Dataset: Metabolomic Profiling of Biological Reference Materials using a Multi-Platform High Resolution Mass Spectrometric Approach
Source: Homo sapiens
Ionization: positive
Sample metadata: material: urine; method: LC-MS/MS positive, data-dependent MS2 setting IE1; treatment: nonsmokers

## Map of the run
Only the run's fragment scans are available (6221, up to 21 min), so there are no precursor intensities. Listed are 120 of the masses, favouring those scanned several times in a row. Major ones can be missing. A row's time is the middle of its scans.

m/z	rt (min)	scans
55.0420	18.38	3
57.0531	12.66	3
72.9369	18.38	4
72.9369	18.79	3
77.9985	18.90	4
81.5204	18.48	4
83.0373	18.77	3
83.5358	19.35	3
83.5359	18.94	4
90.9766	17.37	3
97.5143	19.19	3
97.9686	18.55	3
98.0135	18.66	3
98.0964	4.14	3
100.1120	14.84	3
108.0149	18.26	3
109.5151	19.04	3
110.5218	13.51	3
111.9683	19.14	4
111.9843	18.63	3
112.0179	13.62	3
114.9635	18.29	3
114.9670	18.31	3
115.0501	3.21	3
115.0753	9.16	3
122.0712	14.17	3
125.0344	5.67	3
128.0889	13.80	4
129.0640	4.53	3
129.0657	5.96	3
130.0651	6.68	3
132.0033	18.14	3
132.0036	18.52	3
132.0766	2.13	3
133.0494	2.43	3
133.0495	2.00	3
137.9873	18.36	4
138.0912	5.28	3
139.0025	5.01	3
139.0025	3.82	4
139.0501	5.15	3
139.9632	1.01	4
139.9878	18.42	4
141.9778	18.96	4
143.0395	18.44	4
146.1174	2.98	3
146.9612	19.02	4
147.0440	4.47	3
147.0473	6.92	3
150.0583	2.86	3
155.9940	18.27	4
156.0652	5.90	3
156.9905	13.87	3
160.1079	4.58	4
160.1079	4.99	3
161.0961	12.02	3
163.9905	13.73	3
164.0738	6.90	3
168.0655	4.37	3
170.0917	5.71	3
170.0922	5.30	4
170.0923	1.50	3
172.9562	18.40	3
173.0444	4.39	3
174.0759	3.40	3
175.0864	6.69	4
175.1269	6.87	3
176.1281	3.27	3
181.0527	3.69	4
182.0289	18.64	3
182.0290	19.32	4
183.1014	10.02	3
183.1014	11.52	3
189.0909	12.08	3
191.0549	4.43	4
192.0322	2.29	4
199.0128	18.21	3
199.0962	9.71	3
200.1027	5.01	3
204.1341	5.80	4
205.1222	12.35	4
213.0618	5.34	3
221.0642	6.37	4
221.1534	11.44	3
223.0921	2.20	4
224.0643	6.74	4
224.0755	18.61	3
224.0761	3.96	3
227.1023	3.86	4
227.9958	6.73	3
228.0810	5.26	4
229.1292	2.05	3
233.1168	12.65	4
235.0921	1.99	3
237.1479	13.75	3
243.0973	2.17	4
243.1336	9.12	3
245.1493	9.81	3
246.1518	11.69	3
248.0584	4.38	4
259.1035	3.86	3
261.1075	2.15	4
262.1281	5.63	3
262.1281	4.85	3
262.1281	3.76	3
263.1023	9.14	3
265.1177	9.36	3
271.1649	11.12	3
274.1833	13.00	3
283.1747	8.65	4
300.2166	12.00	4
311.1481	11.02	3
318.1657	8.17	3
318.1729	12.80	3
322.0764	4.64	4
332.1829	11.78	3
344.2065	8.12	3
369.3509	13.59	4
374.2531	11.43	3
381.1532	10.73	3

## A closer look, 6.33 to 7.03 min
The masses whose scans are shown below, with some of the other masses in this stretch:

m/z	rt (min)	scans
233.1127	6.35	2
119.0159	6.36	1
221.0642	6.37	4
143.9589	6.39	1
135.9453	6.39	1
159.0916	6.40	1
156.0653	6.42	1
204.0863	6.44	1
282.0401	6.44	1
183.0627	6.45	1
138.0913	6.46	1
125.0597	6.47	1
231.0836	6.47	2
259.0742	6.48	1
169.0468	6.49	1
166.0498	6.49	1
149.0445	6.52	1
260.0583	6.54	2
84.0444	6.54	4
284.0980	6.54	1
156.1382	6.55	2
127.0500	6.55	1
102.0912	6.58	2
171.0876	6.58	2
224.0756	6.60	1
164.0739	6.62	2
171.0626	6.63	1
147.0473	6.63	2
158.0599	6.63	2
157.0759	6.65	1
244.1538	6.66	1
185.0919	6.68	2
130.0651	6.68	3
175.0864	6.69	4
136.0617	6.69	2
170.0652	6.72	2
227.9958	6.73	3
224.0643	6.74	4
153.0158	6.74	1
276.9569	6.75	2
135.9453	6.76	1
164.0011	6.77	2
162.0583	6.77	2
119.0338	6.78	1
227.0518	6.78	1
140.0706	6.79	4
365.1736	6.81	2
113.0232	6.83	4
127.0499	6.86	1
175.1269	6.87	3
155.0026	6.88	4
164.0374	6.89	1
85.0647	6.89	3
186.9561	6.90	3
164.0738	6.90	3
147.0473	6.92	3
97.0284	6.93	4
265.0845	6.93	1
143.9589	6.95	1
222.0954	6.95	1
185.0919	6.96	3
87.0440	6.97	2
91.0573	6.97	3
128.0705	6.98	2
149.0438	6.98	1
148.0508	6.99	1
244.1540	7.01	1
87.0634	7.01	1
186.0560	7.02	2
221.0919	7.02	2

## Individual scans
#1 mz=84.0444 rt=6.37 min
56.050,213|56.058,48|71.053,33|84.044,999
Ion C4H6NO+, likely [M+H]+ of C4H5NO; structure open. Confidence 0.91.
Chance of each structure for C4H5NO [M+H]+:
0.07 3-methylideneazetidin-2-one, C=C1CNC1=O
0.04 allyl isocyanate, C=CCN=C=O
0.03 3-ethenylaziridin-2-one, C=CC1NC1=O
0.86 other
Peaks:
84.044 C4H6NO+ (precursor)
56.050 C3H6N+ (loss of CO)

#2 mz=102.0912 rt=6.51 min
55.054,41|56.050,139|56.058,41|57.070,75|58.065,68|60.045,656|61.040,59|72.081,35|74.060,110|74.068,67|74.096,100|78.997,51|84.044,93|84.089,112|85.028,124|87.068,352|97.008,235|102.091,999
Ion formula C5H12NO+; adduct and structure open. Confidence 1.00.
Peaks:
102.091 C5H12NO+ (precursor)
74.096 C4H12N+ (loss of CO)
74.060 C3H8NO+ (loss of C2H4)
72.081 C4H10N+ (loss of CH2O)
60.045 C2H6NO+ (loss of C3H6)
58.065 C3H8N+ (loss of C2H4O)
57.070 C4H9+ (loss of CH3NO)
56.050 C3H6N+ (loss of C2H6O)
55.054 C4H7+ (loss of CH5NO)

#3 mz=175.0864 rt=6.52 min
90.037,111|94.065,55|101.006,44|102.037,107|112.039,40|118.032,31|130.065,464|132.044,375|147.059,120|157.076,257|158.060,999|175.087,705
Ion formula C10H11N2O+; adduct and structure open. Confidence 1.00.
Peaks:
175.087 C10H11N2O+ (precursor)
158.060 C10H8NO+ (loss of NH3)
157.076 C10H9N2+ (loss of H2O)
132.044 C8H6NO+ (loss of C2H5N)
130.065 C9H8N+ (loss of CH3NO)
94.065 C6H8N+ (loss of C4H3NO)

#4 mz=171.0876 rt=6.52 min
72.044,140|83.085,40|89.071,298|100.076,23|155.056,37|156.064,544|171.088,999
Ion formula C6H11N4O2+; adduct and structure open. Confidence 1.00.
Peaks:
171.088 C6H11N4O2+ (precursor)
156.064 C5H8N4O2+•
155.056 C5H7N4O2+ (loss of CH4)
100.076 C5H10NO+ (loss of CHN3O)
89.071 C3H9N2O+ (loss of C3H2N2O)
72.044 C3H6NO+ (loss of C3H5N3O)

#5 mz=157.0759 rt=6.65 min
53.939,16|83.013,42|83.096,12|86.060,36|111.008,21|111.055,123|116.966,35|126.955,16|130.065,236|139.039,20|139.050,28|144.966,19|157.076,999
Ion formula probably C10H9N2+. Possibly formed in the source.

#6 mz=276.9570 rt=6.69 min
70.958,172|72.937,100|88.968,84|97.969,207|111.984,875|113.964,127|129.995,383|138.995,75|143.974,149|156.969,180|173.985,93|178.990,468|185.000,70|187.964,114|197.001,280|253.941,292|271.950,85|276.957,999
Likely inorganic or metal-containing ion. Confidence 0.80.

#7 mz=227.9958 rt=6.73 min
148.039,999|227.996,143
Ion C8H6NO5S+, likely [M+H]+ of C8H5NO5S; structure open. Confidence 0.85.
Peaks:
227.996 C8H6NO5S+ (precursor)
148.039 C8H6NO2+ (loss of SO3)

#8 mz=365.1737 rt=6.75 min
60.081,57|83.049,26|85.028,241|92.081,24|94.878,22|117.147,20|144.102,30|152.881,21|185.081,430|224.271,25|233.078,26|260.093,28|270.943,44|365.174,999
Ion C15H29N2O6S+, likely [M+H]+ of C15H28N2O6S; structure open. Confidence 0.70.
Chance of each structure for C15H28N2O6S [M+H]+:
0.12 CC(SCC(N)C(=O)O)C(C)C(=O)OC(CC(=O)[O-])C[N+](C)(C)C (in silico)
0.88 other
Peaks:
365.174 C15H29N2O6S+ (precursor)
185.081 C9H13O4+
144.102 C7H14NO2+
85.028 C4H5O2+
83.049 C5H7O+
60.081 C3H10N+

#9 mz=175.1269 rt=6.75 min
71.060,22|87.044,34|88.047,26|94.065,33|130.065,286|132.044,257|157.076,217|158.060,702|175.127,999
Ion formula probably C7H16N3O2+. What was isolated is the M+1 isotope of that ion.

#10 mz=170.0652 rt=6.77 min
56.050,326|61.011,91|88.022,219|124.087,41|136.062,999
Small ions: 56.050 C3H6N+. No confident formula. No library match.

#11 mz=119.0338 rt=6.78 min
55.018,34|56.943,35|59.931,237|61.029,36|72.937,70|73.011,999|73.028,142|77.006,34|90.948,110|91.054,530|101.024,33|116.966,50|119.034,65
Ion C4H7O4+, likely [M+H]+ of C4H6O4; structure open. Much of the strong signal is not assigned to this ion.

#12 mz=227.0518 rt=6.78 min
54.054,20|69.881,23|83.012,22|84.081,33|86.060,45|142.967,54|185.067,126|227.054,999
No confident formula. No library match.

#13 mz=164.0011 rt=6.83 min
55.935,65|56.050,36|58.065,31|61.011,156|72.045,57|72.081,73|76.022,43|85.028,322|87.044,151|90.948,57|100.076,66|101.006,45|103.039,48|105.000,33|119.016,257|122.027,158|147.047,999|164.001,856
Small ions: 85.028 C4H5O2+, 72.045 C3H6NO+. No confident formula. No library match.

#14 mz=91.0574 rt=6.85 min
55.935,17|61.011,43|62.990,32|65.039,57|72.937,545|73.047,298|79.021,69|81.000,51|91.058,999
Neutral losses: H2O to 73.047. No confident formula. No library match.

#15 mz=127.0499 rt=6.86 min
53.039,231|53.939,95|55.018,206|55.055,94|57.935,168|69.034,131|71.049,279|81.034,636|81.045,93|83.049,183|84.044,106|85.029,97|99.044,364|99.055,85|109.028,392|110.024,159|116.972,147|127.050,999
Ion C5H7N2O2+, likely [M+H]+ of C5H6N2O2; structure open.

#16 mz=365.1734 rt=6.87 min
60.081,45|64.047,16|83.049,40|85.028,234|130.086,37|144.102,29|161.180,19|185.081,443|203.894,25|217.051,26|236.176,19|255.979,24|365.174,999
Ion C15H29N2O6S+, likely [M+H]+ of C15H28N2O6S; structure open. Confidence 0.72.
Chance of each structure for C15H28N2O6S [M+H]+:
0.12 CC(SCC(N)C(=O)O)C(C)C(=O)OC(CC(=O)[O-])C[N+](C)(C)C (in silico)
0.88 other
Peaks:
365.174 C15H29N2O6S+ (precursor)
185.081 C9H13O4+
144.102 C7H14NO2+
130.086 C6H12NO2+
85.028 C4H5O2+
83.049 C5H7O+
60.081 C3H10N+

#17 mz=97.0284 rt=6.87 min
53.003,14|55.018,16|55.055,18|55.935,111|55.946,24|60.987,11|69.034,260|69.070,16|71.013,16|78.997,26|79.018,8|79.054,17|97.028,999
Ion formula probably C5H5O2+. Confidence 0.62.
Chance of each structure for C5H4O2 [M+H]+:
0.22 4-Pyrone, O=c1ccocc1
0.05 Furfural, O=Cc1ccco1
0.73 other
Peaks:
97.028 C5H5O2+ (precursor)
71.013 C3H3O2+ (loss of C2H2)
69.034 C4H5O+ (loss of CO)
55.018 C3H3O+ (loss of C2H2O)
53.003 C3HO+ (loss of C2H4O)

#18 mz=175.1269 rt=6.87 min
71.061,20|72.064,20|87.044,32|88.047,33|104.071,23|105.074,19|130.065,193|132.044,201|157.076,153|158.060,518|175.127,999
Ion formula probably C7H16N3O2+. What was isolated is the M+1 isotope of that ion.

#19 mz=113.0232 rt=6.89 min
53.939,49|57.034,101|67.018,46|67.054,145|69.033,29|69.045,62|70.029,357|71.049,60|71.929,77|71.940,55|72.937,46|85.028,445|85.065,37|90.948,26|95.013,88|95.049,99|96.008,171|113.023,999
Ion formula C5H5O3+; adduct and structure open. This scan alone may not settle the call.

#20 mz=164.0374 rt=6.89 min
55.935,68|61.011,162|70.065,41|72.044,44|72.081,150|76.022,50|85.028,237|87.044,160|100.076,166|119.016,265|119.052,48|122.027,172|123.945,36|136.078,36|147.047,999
Ion formula probably C5H10NO3S+. Confidence 0.86.
Peaks:
122.027 C3H8NO2S+ (loss of C2H2O)
119.016 C4H7O2S+ (loss of CH3NO)
100.076 C5H10NO+ (loss of O2S)
87.044 C4H7O2+ (loss of CH3NOS)
85.028 C4H5O2+ (loss of CH5NOS)
76.022 C2H6NS+ (loss of C3H4O3)
72.081 C4H10N+ (loss of CO3S)
72.044 C3H6NO+ (loss of C2H4O2S)
70.065 C4H8N+ (loss of CH2O3S)
61.011 C2H5S+

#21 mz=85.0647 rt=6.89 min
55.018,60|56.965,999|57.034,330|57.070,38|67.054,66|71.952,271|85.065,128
Ion C5H9O+, likely [M+H]+ of C5H8O; structure open.

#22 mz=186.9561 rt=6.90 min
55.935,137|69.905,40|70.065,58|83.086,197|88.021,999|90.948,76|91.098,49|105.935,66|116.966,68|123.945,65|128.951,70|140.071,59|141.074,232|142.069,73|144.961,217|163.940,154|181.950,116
Likely inorganic or metal-containing ion. This scan alone may not settle the call. Confidence 0.78.

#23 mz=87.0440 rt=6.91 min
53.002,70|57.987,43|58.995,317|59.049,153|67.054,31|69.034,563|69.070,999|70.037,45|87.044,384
Ion formula C4H7O2+; adduct and structure open. This scan alone may not settle the call.

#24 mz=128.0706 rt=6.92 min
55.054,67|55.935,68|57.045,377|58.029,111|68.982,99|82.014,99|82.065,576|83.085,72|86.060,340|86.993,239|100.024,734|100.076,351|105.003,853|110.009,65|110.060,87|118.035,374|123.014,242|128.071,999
Ion formula probably C6H10NO2+.

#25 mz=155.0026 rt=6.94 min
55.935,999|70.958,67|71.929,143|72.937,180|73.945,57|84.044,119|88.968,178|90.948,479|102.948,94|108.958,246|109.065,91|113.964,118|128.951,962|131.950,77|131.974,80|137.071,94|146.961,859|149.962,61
Likely inorganic or metal-containing ion. Confidence 0.80.

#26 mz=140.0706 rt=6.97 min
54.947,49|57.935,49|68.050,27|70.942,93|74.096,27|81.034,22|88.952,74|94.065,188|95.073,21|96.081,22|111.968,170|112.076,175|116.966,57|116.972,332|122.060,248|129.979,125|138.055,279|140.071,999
Ion formula C7H10NO2+; adduct and structure open.

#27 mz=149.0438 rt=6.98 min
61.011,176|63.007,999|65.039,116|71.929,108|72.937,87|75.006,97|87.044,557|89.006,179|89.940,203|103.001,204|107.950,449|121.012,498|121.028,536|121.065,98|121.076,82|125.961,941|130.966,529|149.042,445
Neutral losses: C2H4 to 121.012, C2H6O to 103.001. Small ions: 87.044 C4H7O2+, 65.039 C5H5+. No confident formula. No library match.

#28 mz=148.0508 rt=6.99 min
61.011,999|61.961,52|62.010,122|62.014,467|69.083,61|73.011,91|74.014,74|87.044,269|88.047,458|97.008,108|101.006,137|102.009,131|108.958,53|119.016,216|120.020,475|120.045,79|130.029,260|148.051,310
Ion formula probably C6H11O2S+. What was isolated is the M+1 isotope of that ion. Confidence 0.88.

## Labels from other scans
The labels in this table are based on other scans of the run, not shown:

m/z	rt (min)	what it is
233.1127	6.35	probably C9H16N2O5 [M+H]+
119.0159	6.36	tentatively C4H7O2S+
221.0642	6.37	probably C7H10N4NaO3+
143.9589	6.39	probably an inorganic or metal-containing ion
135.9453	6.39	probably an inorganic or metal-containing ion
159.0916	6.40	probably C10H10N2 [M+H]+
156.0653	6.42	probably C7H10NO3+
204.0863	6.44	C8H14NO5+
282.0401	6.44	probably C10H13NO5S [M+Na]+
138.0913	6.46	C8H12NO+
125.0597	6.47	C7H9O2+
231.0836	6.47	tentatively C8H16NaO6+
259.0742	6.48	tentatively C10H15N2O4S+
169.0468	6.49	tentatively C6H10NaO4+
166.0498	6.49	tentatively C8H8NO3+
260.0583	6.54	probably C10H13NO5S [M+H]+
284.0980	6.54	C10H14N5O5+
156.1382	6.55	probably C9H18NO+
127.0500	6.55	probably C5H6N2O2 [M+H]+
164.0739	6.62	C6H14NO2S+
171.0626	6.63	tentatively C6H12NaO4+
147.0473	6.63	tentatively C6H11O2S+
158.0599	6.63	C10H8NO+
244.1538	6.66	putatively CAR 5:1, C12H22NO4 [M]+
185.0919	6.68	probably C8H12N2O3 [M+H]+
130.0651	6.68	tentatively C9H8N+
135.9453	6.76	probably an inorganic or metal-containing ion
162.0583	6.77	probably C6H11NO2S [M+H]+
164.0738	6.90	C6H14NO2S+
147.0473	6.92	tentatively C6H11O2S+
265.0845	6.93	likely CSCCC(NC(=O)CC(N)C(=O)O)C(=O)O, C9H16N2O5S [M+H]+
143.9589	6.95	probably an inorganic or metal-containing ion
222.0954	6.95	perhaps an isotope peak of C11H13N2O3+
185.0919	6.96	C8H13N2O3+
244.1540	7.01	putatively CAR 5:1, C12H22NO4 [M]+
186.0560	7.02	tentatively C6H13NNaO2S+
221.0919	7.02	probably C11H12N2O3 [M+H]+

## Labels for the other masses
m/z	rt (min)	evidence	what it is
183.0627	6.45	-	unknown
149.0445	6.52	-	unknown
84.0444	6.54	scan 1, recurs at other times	probably C4H5NO [M+H]+ (perhaps background, or a peak's tail)
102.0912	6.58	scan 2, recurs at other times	C5H12NO+ (perhaps background, or a peak's tail)
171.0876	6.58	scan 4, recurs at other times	C6H11N4O2+ (perhaps background, or a peak's tail)
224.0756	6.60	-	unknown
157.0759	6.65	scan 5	tentatively C10H9N2+
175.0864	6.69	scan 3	C10H11N2O+
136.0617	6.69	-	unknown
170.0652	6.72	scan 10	unknown
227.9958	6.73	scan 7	probably C8H5NO5S [M+H]+
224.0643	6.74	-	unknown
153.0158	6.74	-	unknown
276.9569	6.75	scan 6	probably an inorganic or metal-containing ion
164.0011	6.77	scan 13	unknown
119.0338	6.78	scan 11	probably C4H6O4 [M+H]+ (the spectrum may be mixed)
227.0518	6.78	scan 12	unknown
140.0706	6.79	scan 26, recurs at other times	probably C7H10NO2+ (perhaps background, or a peak's tail)
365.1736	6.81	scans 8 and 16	probably C15H28N2O6S [M+H]+
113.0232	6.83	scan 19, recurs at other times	probably C5H5O3+ (perhaps background, or a peak's tail)
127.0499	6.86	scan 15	probably C5H6N2O2 [M+H]+
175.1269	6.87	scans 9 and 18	perhaps an isotope peak of C7H16N3O2+
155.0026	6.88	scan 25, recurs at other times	probably an inorganic or metal-containing ion (perhaps background, or a peak's tail)
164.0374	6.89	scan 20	tentatively C5H10NO3S+
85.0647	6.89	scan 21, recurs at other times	probably C5H8O [M+H]+ (perhaps background, or a peak's tail)
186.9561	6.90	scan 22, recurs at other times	probably an inorganic or metal-containing ion (perhaps background, or a peak's tail)
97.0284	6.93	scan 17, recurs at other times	tentatively C5H5O2+ (perhaps background, or a peak's tail)
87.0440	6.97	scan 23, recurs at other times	probably C4H7O2+ (perhaps background, or a peak's tail)
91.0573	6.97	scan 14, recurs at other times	unknown (perhaps background, or a peak's tail)
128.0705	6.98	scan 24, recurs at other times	tentatively C6H10NO2+ (perhaps background, or a peak's tail)
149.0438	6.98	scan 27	unknown
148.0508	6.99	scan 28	perhaps an isotope peak of C6H11O2S+
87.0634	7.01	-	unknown